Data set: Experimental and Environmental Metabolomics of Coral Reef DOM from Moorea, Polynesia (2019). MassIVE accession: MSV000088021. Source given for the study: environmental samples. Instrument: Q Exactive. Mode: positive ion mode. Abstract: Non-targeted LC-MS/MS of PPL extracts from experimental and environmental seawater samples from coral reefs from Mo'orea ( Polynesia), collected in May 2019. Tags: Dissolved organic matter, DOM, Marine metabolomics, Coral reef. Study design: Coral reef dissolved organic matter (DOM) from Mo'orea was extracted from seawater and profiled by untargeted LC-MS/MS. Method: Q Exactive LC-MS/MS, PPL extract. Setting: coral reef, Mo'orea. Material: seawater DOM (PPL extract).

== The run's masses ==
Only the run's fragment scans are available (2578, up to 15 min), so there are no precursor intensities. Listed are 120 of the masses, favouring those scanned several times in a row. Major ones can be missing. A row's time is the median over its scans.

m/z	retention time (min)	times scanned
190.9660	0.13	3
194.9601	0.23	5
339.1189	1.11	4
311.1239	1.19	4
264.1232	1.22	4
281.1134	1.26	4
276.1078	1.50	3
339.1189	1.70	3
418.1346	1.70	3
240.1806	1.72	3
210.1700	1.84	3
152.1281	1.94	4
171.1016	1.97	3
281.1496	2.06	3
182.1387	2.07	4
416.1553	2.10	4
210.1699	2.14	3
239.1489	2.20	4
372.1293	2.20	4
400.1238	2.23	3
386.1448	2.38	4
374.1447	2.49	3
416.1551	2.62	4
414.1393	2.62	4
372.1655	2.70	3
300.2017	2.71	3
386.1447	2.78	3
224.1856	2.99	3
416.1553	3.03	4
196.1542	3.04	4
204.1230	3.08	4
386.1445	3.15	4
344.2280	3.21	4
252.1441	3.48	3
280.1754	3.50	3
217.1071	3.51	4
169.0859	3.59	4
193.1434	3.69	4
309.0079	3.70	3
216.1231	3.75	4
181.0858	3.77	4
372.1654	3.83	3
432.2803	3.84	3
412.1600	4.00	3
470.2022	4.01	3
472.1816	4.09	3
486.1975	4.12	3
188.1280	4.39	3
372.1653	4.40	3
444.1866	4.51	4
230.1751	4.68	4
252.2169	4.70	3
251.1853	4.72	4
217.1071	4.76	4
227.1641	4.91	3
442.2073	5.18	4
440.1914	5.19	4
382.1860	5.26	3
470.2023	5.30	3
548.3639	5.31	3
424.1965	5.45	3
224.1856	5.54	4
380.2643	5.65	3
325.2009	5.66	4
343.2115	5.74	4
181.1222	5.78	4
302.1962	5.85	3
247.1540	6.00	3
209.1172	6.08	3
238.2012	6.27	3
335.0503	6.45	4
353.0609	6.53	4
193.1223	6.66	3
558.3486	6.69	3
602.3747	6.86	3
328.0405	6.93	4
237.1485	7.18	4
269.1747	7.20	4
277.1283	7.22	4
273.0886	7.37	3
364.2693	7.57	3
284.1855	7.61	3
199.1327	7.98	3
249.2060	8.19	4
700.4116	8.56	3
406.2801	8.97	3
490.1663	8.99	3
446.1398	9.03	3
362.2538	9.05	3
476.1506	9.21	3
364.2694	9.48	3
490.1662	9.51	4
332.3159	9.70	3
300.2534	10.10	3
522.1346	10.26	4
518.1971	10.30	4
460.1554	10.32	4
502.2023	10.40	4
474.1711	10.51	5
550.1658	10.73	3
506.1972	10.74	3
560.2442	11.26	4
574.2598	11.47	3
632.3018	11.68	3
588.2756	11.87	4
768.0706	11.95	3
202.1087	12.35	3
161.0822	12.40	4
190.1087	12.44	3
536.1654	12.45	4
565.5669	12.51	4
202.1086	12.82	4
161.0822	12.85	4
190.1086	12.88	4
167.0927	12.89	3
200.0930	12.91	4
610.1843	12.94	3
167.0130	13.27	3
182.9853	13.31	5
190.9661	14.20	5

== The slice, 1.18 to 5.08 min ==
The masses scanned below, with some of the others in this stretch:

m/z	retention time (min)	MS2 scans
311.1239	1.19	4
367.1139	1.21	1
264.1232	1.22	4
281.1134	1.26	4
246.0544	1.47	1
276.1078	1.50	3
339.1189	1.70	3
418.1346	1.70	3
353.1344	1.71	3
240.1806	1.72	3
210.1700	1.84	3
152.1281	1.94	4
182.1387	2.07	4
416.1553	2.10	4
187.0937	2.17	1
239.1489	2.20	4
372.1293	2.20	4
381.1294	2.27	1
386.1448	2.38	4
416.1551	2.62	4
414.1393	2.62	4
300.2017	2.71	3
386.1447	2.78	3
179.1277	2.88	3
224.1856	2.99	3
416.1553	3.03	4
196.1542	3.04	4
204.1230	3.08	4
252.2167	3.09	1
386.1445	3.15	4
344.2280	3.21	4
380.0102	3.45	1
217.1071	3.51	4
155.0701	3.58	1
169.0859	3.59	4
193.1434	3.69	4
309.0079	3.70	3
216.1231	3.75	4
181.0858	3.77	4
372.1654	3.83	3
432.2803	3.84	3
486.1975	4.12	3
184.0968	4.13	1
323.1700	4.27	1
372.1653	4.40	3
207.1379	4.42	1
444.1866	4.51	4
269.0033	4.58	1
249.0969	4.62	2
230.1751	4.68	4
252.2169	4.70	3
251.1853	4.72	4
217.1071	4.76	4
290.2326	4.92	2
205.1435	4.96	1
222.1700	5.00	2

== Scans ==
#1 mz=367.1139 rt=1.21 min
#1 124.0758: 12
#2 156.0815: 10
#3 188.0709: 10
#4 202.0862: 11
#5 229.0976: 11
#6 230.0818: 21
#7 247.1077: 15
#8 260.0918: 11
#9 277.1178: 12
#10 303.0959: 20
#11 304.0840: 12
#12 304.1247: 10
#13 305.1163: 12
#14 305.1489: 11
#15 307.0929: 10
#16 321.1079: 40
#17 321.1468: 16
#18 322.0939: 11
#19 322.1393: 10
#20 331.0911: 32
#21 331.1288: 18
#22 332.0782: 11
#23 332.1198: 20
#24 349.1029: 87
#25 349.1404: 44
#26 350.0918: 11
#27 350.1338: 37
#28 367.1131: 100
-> Composition C16H19N2O8+; not identified further.
Peaks:
  124.0758 C7H10NO+
  156.0815 C11H10N+
  188.0709 C11H10NO2+
  202.0862 C12H12NO2+
  229.0976 C13H13N2O2+
  230.0818 C13H12NO3+
  247.1077 C13H15N2O3+
  260.0918 C14H14NO4+
  277.1178 C14H17N2O4+ loss of C2H2O4
  303.0959 C12H17NO8+•
  307.0929 C14H15N2O6+ loss of C2H4O2
  321.1079 C15H17N2O6+ loss of CH2O2
  349.1029 C16H17N2O7+ loss of H2O
  367.1131 C16H19N2O8+ (precursor)

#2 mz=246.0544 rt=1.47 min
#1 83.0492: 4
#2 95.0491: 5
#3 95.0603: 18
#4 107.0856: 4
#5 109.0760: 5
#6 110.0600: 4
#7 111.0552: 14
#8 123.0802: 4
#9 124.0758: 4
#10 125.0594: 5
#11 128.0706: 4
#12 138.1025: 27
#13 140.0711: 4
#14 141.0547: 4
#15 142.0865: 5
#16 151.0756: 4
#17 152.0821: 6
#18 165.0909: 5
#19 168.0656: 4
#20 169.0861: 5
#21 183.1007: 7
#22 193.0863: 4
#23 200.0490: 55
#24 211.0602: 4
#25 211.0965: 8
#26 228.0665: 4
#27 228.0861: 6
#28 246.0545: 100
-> Best ion formula, uncertain: C8H12N3O4S+.
Peaks:
  83.0492 C5H7O+
  95.0491 C6H7O+
  95.0603 C5H7N2+
  109.0760 C6H9N2+
  110.0600 C6H8NO+
  111.0552 C5H7N2O+
  124.0758 C7H10NO+
  125.0594 C7H9O2+
  128.0706 C6H10NO2+
  138.1025 C7H12N3+
  140.0711 C7H10NO2+
  141.0547 C7H9O3+
  142.0865 C7H12NO2+
  152.0821 C7H10N3O+ loss of CH2O3S
  168.0656 C8H10NO3+ loss of H2N2OS
  200.0490 C7H10N3O2S+ loss of CH2O2
  246.0545 C8H12N3O4S+ (precursor)

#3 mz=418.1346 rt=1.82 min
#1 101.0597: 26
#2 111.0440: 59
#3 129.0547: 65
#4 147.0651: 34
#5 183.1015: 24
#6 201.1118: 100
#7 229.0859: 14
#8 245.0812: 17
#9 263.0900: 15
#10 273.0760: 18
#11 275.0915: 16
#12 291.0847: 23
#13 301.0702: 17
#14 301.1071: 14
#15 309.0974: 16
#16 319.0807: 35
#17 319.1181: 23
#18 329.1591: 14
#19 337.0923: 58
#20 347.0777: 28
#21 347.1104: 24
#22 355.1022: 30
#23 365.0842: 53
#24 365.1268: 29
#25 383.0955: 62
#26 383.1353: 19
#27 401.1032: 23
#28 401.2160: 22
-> Ion C17H24NO11+, likely [M+NH4]+ of C17H20O11; structure open.
Peaks:
  101.0597 C5H9O2+
  111.0440 C6H7O2+
  129.0547 C6H9O3+
  147.0651 C6H11O4+
  183.1015 C10H15O3+
  201.1118 C10H17O4+
  229.0859 C14H13O3+
  245.0812 C14H13O4+
  273.0760 C15H13O5+
  275.0915 C15H15O5+
  301.0702 C16H13O6+
  309.0974 C15H17O7+
  319.0807 C16H15O7+
  337.0923 C16H17O8+
  355.1022 C16H19O9+ loss of CH5NO2

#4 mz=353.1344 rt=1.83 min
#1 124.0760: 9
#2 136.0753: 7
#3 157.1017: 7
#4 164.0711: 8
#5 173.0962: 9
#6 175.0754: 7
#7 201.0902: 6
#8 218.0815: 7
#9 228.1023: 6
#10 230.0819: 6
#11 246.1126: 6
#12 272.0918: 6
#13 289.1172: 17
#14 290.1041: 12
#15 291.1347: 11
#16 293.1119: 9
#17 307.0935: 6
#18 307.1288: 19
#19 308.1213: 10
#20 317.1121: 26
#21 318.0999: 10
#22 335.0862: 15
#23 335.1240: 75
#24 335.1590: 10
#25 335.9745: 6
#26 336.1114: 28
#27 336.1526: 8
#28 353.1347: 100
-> Best ion formula, uncertain: C16H21N2O7+.

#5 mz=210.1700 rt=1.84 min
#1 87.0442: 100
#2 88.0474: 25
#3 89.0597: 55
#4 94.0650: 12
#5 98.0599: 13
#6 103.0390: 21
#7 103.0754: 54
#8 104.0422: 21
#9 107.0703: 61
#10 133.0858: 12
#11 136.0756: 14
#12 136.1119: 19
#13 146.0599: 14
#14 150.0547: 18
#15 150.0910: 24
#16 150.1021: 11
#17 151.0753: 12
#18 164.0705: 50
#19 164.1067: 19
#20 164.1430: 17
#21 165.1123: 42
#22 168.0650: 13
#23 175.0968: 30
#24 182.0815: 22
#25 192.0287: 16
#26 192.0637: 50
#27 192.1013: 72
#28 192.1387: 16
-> Best ion formula, uncertain: C9H24NO4+.

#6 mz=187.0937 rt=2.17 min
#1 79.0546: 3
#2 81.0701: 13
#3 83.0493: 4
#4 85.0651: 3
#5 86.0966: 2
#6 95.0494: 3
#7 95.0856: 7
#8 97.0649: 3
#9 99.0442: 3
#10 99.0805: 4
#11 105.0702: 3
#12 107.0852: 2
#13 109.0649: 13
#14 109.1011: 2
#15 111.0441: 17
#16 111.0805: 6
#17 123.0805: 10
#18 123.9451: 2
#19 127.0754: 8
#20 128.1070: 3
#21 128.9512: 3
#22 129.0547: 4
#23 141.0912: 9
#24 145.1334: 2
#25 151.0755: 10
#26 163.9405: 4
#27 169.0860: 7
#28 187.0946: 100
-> By mass alone: 129.0547 C6H9O3+, 111.0441 C6H7O2+. No confident formula. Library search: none.

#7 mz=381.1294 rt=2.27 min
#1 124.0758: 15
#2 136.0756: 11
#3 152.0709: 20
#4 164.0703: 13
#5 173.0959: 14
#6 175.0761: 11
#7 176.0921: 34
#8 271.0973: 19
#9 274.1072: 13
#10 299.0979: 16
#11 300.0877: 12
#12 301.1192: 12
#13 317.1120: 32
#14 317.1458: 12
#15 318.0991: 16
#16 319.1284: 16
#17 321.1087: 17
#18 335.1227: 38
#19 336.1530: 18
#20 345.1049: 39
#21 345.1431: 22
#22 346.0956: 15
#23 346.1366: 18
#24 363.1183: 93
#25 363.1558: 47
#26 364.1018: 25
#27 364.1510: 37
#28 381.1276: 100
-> Best ion formula, uncertain: C17H21N2O8+.
Peaks:
  124.0758 C7H10NO+
  136.0756 C8H10NO+
  152.0709 C8H10NO2+
  164.0703 C9H10NO2+
  173.0959 C12H13O+
  175.0761 C11H11O2+
  176.0921 C7H14NO4+
  271.0973 C16H15O4+
  274.1072 C15H16NO4+
  300.0877 C16H14NO5+
  301.1192 C16H17N2O4+ loss of CH4O4
  319.1284 C16H19N2O5+ loss of CH2O3
  321.1087 C15H17N2O6+ loss of C2H4O2
  363.1183 C17H19N2O7+ loss of H2O
  364.1018 C17H18NO8+ loss of NH3
  381.1276 C17H21N2O8+ (precursor)

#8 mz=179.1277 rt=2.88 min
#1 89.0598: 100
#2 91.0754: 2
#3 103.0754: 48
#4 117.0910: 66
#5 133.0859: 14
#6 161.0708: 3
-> Composition C8H19O4+; not identified further. Likely class: Organooxygen compounds.
Peaks:
  89.0598 C4H9O2+ loss of C4H10O2
  103.0754 C5H11O2+ loss of C3H8O2
  117.0910 C6H13O2+ loss of C2H6O2
  133.0859 C6H13O3+ loss of C2H6O

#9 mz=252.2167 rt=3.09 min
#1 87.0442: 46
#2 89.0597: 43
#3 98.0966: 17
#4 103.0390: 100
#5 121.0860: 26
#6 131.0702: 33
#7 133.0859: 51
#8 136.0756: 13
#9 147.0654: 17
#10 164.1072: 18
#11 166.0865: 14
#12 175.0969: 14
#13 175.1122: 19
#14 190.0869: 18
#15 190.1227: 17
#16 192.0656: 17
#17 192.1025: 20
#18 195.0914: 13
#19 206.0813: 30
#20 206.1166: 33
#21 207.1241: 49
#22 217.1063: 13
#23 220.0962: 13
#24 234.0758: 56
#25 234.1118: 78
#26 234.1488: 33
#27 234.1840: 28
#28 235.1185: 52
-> Best ion formula, uncertain: C12H30NO4+. This ion alone may not settle the call.

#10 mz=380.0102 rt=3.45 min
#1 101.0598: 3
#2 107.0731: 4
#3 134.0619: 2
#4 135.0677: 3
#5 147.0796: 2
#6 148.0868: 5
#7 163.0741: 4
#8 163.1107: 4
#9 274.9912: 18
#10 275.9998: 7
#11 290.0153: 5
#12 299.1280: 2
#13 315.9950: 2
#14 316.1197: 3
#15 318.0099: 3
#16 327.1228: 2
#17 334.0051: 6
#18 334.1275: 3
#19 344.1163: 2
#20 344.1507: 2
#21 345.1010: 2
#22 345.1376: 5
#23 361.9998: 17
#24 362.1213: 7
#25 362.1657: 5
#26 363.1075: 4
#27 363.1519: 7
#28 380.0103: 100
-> Mass differences fit H2O to 361.9998, CH2O2 to 334.0051, CH2O2 + H2O to 315.9950. By mass alone: 148.0868 C8H10N3+, 101.0598 C5H9O2+. No confident formula. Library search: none.

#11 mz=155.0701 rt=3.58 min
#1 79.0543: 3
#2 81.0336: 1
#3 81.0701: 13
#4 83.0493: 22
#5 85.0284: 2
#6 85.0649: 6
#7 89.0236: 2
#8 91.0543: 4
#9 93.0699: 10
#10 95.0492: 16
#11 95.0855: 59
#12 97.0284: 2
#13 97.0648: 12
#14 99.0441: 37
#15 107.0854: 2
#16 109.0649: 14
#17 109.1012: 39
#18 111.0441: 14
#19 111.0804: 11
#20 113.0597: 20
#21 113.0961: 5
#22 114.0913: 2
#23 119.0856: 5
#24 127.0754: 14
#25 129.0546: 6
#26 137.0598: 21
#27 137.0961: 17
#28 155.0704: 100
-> Composition C8H11O3+; not identified further. May be an in-source fragment.
Peaks:
  79.0543 C6H7+ loss of C2H4O3
  81.0701 C6H9+ loss of C2H2O3
  83.0493 C5H7O+ loss of C3H4O2
  85.0649 C5H9O+ loss of C3H2O2
  91.0543 C7H7+ loss of CH2O2 + H2O
  93.0699 C7H9+ loss of CH2O3
  95.0492 C6H7O+ loss of C2H4O2
  97.0648 C6H9O+ loss of C2H2O2
  99.0441 C5H7O2+ loss of C3H4O
  109.0649 C7H9O+ loss of CH2O2
  111.0441 C6H7O2+ loss of C2H4O
  111.0804 C7H11O+ loss of CO2
  113.0597 C6H9O2+ loss of C2H2O
  127.0754 C7H11O2+ loss of CO
  129.0546 C6H9O3+ loss of C2H2
  137.0598 C8H9O2+ loss of H2O
  155.0704 C8H11O3+ (precursor)

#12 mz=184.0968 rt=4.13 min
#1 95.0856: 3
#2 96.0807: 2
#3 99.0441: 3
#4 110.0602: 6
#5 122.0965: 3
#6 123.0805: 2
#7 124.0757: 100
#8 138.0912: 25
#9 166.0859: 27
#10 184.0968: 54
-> Ion C9H14NO3+, likely [M+H]+ of C9H13NO3; structure open.
Chance of each structure for C9H13NO3 [M+H]+:
  CC1(C)OC(=O)C2C(=O)NCCC21: 0.07
  O=C(O)CC12CCCN1C(=O)CC2 (in silico): 0.04
  something else: 0.89
Peaks:
  110.0602 C6H8NO+ loss of C3H6O2
  124.0757 C7H10NO+ loss of C2H4O2
  138.0912 C8H12NO+ loss of CH2O2
  166.0859 C9H12NO2+ loss of H2O
  184.0968 C9H14NO3+ (precursor)

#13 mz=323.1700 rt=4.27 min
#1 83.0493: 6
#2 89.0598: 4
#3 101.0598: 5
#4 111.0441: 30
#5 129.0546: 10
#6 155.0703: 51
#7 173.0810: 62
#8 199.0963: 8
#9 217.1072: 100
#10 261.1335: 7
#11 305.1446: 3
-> Composition C14H27O8+; not identified further. Likely class: Fatty Acyls.
Peaks:
  83.0493 C5H7O+
  101.0598 C5H9O2+
  111.0441 C6H7O2+
  129.0546 C6H9O3+
  155.0703 C8H11O3+
  173.0810 C8H13O4+
  217.1072 C10H17O5+
  261.1335 C12H21O6+ loss of C2H6O2

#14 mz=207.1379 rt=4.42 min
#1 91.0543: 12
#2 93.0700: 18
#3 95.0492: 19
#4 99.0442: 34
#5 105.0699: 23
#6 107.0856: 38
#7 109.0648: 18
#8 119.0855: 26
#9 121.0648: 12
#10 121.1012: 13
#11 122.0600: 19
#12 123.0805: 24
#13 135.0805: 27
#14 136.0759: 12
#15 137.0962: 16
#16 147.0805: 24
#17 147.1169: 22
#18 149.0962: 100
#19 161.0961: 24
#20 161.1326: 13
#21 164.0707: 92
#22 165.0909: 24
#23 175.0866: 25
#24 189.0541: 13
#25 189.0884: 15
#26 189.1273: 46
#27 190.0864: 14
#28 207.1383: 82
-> Ion C13H19O2+, likely [M+H]+ of C13H18O2; structure open.
Peaks:
  91.0543 C7H7+
  93.0700 C7H9+
  95.0492 C6H7O+
  99.0442 C5H7O2+
  105.0699 C8H9+
  107.0856 C8H11+
  109.0648 C7H9O+ loss of C6H10O
  119.0855 C9H11+ loss of C4H8O2
  121.0648 C8H9O+ loss of C5H10O
  121.1012 C9H13+ loss of C4H6O2
  123.0805 C8H11O+ loss of C5H8O
  135.0805 C9H11O+ loss of C4H8O
  137.0962 C9H13O+ loss of C4H6O
  147.0805 C10H11O+ loss of C3H8O
  147.1169 C11H15+ loss of C2H4O2
  149.0962 C10H13O+ loss of C3H6O
  161.0961 C11H13O+ loss of C2H6O
  161.1326 C12H17+ loss of CH2O2
  165.0909 C10H13O2+ loss of C3H6
  189.1273 C13H17O+ loss of H2O
  207.1383 C13H19O2+ (precursor)

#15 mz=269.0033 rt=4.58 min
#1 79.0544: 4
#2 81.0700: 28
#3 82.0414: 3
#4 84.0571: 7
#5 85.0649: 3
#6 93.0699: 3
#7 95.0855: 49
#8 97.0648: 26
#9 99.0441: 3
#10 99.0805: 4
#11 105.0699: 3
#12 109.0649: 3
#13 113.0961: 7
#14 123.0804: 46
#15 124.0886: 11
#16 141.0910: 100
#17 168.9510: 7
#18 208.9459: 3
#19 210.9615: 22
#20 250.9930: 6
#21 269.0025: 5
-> No confident formula. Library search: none.

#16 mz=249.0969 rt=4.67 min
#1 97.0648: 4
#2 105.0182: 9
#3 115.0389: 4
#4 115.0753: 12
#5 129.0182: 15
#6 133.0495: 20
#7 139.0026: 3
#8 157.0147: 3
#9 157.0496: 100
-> Ion C10H17O7+, likely [M+H]+ of C10H16O7; structure open. Likely class: Carboxylic acids and derivatives.
Chance of each structure for C10H16O7 [M+H]+:
  5-ethoxy-3-ethoxycarbonyl-3-hydroxy-5-oxopentanoic acid, CCOC(=O)CC(O)(CC(=O)O)C(=O)OCC: 0.19
  CCOC(=O)CC(O)(CC(=O)OCC)C(=O)O: 0.16
  something else: 0.65
Peaks:
  97.0648 C6H9O+
  105.0182 C3H5O4+
  115.0753 C6H11O2+
  129.0182 C5H5O4+
  133.0495 C5H9O4+
  157.0496 C7H9O4+ loss of C3H8O3

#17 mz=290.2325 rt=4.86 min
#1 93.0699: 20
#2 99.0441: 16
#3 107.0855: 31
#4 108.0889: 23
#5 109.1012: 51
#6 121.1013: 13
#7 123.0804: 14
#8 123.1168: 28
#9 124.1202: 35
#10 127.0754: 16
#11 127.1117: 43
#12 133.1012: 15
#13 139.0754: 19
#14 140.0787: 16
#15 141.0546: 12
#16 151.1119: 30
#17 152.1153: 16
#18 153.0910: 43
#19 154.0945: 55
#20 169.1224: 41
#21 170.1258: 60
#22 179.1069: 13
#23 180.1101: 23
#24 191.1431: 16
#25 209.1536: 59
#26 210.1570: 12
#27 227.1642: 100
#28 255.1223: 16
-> Best ion formula, uncertain: C15H32NO4+.
Peaks:
  93.0699 C7H9+
  99.0441 C5H7O2+
  107.0855 C8H11+
  109.1012 C8H13+
  121.1013 C9H13+
  123.0804 C8H11O+
  123.1168 C9H15+
  127.0754 C7H11O2+
  127.1117 C8H15O+
  133.1012 C10H13+
  139.0754 C8H11O2+
  141.0546 C7H9O3+
  151.1119 C10H15O+
  153.0910 C9H13O2+
  191.1431 C13H19O+
  209.1536 C13H21O2+
  227.1642 C13H23O3+

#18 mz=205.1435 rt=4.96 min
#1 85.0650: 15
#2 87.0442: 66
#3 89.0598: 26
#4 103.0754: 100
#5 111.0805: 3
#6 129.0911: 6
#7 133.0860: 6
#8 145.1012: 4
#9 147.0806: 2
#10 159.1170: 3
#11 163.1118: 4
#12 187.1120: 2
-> Composition C10H21O4+; not identified further.
Peaks:
  85.0650 C5H9O+
  87.0442 C4H7O2+
  89.0598 C4H9O2+
  103.0754 C5H11O2+
  129.0911 C7H13O2+ loss of C3H8O2
  133.0860 C6H13O3+ loss of C4H8O

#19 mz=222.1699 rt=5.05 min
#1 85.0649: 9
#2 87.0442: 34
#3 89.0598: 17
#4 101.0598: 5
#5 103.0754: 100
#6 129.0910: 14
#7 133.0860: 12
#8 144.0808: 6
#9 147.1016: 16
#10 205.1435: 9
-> Composition C10H24NO4+; not identified further.
Peaks:
  85.0649 C5H9O+
  87.0442 C4H7O2+
  89.0598 C4H9O2+
  101.0598 C5H9O2+
  103.0754 C5H11O2+
  129.0910 C7H13O2+
  133.0860 C6H13O3+ loss of C4H11NO
  147.1016 C7H15O3+ loss of C3H9NO
  205.1435 C10H21O4+ loss of NH3

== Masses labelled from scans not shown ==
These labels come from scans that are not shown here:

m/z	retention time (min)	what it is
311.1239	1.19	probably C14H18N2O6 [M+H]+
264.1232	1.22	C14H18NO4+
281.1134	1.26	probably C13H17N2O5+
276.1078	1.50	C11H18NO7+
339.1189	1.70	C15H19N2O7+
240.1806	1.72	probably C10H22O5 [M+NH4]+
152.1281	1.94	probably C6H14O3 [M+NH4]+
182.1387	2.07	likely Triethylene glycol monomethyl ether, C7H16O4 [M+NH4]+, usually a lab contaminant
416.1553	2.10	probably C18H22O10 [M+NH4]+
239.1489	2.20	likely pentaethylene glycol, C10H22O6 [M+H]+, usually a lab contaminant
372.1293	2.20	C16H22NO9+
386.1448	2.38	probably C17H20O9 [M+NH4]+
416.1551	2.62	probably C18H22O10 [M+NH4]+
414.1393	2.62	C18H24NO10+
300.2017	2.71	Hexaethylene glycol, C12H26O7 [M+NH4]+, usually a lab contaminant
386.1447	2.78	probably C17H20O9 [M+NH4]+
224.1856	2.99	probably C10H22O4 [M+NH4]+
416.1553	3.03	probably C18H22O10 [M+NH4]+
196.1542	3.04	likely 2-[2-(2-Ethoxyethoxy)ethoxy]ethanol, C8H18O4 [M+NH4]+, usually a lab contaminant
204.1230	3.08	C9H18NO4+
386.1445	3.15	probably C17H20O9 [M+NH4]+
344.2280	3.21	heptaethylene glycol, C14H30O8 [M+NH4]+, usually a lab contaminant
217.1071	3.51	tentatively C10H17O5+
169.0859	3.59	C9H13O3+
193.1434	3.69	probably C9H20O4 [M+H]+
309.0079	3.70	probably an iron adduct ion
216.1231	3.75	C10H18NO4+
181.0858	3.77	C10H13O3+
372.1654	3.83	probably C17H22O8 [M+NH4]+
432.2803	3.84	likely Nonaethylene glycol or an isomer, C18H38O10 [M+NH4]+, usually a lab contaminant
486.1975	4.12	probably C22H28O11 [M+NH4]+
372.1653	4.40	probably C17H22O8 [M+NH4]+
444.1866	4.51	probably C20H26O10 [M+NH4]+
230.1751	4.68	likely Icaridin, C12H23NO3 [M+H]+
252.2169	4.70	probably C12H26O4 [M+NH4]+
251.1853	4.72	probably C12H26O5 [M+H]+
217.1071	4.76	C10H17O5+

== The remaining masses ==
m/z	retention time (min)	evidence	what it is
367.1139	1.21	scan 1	C16H19N2O8+
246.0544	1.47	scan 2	tentatively C8H12N3O4S+
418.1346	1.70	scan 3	probably C17H20O11 [M+NH4]+
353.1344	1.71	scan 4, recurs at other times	tentatively C16H21N2O7+ (perhaps background, or a peak's tail)
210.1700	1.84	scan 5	tentatively C9H24NO4+
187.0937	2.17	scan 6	unknown
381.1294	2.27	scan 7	tentatively C17H21N2O8+
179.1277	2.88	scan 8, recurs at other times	C8H19O4+ (perhaps background, or a peak's tail)
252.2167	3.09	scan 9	tentatively C12H30NO4+
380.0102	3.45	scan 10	unknown
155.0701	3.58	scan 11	C8H11O3+
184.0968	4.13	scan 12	probably C9H13NO3 [M+H]+
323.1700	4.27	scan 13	C14H27O8+
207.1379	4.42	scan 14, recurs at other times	probably C13H18O2 [M+H]+ (perhaps background, or a peak's tail)
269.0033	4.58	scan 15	unknown
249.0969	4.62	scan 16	probably C10H16O7 [M+H]+
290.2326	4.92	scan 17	tentatively C15H32NO4+
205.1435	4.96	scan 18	C10H21O4+
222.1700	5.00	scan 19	C10H24NO4+